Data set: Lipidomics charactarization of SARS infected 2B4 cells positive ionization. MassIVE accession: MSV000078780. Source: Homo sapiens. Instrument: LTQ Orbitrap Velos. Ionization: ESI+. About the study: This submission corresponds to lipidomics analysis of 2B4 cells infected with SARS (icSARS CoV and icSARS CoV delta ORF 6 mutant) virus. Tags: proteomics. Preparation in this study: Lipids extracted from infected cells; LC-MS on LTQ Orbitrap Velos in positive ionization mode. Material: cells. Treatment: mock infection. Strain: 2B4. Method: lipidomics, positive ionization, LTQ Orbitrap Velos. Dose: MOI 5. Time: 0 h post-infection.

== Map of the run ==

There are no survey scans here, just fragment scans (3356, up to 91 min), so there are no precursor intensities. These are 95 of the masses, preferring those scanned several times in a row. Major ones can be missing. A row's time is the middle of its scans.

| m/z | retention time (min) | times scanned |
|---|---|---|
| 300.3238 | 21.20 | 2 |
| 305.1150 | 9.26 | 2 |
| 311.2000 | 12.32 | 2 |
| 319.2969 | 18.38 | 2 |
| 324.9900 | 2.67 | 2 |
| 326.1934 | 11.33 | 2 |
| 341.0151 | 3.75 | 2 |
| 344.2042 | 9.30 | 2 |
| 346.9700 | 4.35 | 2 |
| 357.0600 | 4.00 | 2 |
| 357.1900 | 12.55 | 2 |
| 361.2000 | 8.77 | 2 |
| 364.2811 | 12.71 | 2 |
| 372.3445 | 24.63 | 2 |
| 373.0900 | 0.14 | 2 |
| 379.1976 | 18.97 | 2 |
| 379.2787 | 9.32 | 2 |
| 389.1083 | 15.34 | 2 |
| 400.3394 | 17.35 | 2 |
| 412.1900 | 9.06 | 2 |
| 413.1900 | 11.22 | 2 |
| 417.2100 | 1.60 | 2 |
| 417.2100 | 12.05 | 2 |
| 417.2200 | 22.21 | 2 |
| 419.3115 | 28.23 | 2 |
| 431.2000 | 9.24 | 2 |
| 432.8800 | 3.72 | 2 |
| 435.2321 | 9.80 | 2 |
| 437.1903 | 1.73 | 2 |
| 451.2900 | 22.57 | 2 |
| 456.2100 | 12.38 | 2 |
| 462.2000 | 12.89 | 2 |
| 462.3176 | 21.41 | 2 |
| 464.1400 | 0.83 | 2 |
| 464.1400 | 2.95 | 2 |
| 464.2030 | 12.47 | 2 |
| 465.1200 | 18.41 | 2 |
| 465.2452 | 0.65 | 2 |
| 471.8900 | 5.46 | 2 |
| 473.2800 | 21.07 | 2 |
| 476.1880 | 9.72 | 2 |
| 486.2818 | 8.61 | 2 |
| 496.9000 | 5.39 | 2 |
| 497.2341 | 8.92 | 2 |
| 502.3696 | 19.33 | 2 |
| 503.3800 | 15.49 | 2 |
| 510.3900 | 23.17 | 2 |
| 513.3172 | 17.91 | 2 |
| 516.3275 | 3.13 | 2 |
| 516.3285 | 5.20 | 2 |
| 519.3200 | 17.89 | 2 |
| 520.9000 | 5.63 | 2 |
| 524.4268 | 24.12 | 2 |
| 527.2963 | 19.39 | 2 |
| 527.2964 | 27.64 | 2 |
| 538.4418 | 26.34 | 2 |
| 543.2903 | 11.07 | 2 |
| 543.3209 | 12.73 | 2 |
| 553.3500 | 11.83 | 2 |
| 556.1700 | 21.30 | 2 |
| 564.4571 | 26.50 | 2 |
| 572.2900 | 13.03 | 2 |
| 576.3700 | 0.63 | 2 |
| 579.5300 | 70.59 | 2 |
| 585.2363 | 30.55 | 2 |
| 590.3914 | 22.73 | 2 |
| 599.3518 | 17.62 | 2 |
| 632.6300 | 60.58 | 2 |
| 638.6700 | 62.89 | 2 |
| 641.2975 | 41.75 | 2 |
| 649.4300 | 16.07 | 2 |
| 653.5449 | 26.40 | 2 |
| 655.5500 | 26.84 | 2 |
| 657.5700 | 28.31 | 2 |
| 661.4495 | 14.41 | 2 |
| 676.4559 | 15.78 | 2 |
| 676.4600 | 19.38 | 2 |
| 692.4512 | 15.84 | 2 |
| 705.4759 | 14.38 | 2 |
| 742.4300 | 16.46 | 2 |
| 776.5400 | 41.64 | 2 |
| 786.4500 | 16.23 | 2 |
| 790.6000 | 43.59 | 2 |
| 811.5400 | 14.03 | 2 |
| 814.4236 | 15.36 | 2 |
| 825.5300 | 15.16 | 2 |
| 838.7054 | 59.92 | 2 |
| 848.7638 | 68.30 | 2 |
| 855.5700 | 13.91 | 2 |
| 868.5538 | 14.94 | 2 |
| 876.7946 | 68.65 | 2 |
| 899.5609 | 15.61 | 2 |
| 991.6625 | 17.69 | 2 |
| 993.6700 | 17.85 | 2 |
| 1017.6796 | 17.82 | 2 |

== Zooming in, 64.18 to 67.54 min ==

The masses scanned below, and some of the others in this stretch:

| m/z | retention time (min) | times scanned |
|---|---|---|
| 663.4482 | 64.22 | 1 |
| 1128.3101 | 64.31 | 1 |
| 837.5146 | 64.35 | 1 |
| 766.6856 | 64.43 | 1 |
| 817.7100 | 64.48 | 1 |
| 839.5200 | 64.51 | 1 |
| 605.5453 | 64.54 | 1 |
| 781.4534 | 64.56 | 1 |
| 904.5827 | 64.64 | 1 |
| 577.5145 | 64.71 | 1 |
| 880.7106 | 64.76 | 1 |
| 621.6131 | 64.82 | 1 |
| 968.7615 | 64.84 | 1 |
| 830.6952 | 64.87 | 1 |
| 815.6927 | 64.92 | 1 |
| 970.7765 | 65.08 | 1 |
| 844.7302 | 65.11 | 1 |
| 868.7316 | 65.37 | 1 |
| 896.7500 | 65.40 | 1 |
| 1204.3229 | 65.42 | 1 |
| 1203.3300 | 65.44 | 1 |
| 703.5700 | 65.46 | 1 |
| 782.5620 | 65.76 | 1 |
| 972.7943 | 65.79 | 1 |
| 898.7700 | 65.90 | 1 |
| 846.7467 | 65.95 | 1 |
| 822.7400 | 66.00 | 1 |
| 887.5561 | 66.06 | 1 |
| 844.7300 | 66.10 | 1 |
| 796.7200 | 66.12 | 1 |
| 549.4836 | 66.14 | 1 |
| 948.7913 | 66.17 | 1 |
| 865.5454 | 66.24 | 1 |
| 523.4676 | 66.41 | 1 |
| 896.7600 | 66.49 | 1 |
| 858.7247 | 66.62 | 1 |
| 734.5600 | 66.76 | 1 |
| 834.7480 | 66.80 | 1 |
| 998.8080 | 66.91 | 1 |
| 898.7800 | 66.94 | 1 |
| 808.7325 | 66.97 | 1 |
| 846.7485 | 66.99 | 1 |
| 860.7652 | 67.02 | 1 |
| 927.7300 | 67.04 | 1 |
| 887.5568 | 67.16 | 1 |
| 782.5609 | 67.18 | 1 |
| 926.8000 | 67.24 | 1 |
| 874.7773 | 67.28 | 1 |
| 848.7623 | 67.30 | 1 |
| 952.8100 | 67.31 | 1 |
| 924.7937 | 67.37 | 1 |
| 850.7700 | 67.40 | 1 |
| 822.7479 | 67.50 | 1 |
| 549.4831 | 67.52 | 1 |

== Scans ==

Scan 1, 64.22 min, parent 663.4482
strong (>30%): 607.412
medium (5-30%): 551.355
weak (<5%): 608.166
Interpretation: The ion is C42H64O4P+. A better scan would help confirm this.

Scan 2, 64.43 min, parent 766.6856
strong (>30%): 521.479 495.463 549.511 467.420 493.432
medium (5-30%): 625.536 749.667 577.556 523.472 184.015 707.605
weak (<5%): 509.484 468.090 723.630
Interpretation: Tentative composition C47H92NO6+.

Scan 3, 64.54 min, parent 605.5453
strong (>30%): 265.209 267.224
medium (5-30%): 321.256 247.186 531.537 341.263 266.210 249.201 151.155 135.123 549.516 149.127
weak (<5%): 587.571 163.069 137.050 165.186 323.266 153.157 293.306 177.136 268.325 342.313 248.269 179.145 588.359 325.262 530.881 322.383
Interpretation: Tentative composition C39H73O4+.

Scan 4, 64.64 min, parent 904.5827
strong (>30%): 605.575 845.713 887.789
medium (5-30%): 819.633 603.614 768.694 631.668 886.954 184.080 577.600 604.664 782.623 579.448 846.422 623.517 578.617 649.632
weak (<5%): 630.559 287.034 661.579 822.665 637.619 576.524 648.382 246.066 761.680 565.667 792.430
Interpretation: Tentatively the lipid PI 38:4 (C47H83O13P, [M+NH4]+).

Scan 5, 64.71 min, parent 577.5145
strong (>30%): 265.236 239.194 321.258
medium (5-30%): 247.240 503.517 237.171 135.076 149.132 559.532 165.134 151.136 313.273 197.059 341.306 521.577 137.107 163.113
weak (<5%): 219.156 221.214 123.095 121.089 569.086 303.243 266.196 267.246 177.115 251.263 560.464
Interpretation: Tentative composition C37H69O4+.

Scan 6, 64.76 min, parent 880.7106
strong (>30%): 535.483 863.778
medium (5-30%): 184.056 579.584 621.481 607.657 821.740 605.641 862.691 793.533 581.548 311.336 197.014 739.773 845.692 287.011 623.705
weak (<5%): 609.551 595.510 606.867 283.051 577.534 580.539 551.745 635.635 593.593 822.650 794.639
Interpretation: Tentatively the lipid PC O-44:4 (C52H98NO7P, [M+H]+). A better scan would help confirm this.
Fragment ions: m/z 579.584 C42H75+; m/z 581.548 C37H73O4+; m/z 621.481 C34H70O7P+

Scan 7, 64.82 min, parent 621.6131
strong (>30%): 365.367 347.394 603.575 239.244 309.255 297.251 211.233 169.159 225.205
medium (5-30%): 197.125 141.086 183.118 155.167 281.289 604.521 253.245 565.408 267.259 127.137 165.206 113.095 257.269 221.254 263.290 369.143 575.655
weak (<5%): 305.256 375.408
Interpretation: Tentative composition C41H81O3+. A better scan would help confirm this. Much of the strong signal is not assigned to this ion.

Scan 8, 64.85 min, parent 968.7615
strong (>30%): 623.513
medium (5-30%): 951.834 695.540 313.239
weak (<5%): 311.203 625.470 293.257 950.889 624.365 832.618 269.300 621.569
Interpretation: C63H102NO6+; most likely C63H98O6 as [M+NH4]+. No structure assigned.
Fragment ions: m/z 623.513 C45H67O+

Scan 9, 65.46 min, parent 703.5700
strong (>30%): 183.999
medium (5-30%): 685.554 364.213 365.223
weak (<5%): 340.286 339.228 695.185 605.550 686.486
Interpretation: Ranked ion formulas (unconfirmed): C39H80N2O6P+, score 0.23. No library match.

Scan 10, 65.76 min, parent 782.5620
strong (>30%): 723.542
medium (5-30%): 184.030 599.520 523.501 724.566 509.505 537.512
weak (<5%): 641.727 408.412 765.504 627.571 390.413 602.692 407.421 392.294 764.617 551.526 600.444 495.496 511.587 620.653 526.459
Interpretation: The ion is C44H81NO8P+. A better scan would help confirm this. Much of the strong signal is not assigned to this ion.

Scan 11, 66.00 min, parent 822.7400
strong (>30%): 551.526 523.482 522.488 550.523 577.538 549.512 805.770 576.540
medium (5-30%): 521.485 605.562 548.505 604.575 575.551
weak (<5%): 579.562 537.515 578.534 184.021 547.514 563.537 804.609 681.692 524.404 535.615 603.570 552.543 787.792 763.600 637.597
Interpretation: Tentative composition C51H98NO6+. What was isolated is the M+2 isotope of that ion.

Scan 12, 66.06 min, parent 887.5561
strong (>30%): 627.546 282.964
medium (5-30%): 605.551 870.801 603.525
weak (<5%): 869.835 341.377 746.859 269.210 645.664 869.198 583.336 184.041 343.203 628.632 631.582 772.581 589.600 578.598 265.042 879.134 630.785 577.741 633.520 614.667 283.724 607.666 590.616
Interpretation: Tentative composition C45H85NaO13P+. A better scan would help confirm this.

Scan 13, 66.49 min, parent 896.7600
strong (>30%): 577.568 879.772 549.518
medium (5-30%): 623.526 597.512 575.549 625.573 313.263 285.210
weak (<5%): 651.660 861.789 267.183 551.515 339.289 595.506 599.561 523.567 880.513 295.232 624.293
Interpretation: C57H102NO6+; most likely C57H98O6 as [M+NH4]+. No structure assigned. A better scan would help confirm this.
Fragment ions: m/z 549.518 C36H69O3+; m/z 575.549 C42H71+; m/z 577.568 C42H73+; m/z 625.573 C39H77O5+

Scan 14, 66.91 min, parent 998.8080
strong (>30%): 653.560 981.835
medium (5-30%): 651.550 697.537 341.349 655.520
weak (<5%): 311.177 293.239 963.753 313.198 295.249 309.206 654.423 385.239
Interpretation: C65H108NO6+; most likely C65H104O6 as [M+NH4]+. No structure assigned. A better scan would help confirm this.
Fragment ions: m/z 651.550 C40H75O6+; m/z 653.560 C47H73O+

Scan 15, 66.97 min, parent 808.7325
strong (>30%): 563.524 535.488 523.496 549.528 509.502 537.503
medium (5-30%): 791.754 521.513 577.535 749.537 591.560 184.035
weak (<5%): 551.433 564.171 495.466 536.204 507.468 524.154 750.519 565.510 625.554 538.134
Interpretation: The ion is C50H98NO6+. A better scan would help confirm this.

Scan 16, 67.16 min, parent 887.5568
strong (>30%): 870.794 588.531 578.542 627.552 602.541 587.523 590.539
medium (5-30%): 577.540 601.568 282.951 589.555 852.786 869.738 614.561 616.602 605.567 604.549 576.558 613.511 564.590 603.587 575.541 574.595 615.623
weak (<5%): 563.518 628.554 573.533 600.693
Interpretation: Tentative composition C47H84O13P+. This ion alone may not settle the call.

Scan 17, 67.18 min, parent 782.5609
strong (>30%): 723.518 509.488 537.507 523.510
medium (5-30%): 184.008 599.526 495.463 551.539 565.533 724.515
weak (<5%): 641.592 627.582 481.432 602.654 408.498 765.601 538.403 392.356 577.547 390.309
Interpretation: Tentative composition C42H82NNaO8P+. A better scan would help confirm this.
Fragment ions: m/z 509.488 C33H65O3+; m/z 551.539 C39H69N+•

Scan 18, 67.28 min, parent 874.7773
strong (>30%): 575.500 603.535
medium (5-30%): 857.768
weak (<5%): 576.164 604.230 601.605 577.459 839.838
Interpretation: C55H104NO6+; most likely C55H100O6 as [M+NH4]+. No structure assigned.
Fragment ions: m/z 575.500 C37H67O4+

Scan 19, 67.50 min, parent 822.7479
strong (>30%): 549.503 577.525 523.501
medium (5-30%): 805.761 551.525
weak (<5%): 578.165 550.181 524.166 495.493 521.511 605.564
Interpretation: Tentative composition C51H100NO6+.

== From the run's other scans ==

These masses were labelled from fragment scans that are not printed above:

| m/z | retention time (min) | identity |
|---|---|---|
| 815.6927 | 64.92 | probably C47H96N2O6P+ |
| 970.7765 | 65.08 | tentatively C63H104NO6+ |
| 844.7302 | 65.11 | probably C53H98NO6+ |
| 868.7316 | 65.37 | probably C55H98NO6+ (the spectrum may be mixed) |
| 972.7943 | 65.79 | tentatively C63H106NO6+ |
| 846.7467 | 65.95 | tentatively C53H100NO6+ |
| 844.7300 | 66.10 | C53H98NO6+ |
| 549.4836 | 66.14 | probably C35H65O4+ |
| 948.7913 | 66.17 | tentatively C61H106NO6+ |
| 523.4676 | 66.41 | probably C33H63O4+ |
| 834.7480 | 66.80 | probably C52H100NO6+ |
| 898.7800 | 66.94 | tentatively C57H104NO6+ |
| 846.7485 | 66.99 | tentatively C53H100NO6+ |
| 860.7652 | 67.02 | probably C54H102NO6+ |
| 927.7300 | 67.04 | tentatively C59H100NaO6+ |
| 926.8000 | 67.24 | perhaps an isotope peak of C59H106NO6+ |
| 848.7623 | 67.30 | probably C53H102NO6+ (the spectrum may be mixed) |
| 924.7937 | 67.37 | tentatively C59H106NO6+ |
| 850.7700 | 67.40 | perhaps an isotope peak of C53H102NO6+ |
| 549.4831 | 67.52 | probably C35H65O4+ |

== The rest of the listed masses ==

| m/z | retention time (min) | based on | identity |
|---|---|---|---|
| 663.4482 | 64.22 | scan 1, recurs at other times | probably C42H64O4P+ (perhaps background, or a peak's tail) |
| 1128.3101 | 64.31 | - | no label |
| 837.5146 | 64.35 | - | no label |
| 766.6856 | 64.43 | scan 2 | tentatively C47H92NO6+ |
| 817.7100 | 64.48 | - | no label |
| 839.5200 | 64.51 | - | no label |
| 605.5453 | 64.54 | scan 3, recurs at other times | tentatively C39H73O4+ (perhaps background, or a peak's tail) |
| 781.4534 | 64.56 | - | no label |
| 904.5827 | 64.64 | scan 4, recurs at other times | tentatively PI 38:4, C47H83O13P [M+NH4]+ (perhaps background, or a peak's tail) |
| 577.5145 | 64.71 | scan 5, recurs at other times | tentatively C37H69O4+ (perhaps background, or a peak's tail) |
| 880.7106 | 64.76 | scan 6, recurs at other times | tentatively PC O-44:4, C52H98NO7P [M+H]+ (perhaps background, or a peak's tail) |
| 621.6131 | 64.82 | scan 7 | tentatively C41H81O3+ (the spectrum may be mixed) |
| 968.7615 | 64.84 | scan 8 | probably C63H98O6 [M+NH4]+ |
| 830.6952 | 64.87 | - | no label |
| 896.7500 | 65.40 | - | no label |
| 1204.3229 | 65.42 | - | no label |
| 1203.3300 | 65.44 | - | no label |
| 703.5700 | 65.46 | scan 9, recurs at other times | no label (perhaps background, or a peak's tail) |
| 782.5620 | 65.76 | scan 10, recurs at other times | probably C44H81NO8P+ (the spectrum may be mixed) (perhaps background, or a peak's tail) |
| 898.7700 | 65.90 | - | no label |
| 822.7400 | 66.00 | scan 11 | perhaps an isotope peak of C51H98NO6+ |
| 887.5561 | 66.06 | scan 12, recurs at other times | tentatively C45H85NaO13P+ (perhaps background, or a peak's tail) |
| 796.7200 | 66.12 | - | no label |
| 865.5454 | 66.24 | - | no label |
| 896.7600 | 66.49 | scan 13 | probably C57H98O6 [M+NH4]+ |
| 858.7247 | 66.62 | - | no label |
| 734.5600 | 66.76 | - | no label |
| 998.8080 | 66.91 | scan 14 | probably C65H104O6 [M+NH4]+ |
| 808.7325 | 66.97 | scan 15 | probably C50H98NO6+ |
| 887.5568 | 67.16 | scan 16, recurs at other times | tentatively C47H84O13P+ (perhaps background, or a peak's tail) |
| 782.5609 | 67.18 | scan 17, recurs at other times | tentatively C42H82NNaO8P+ (perhaps background, or a peak's tail) |
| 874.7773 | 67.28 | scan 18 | probably C55H100O6 [M+NH4]+ |
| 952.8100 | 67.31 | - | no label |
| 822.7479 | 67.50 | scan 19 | tentatively C51H100NO6+ |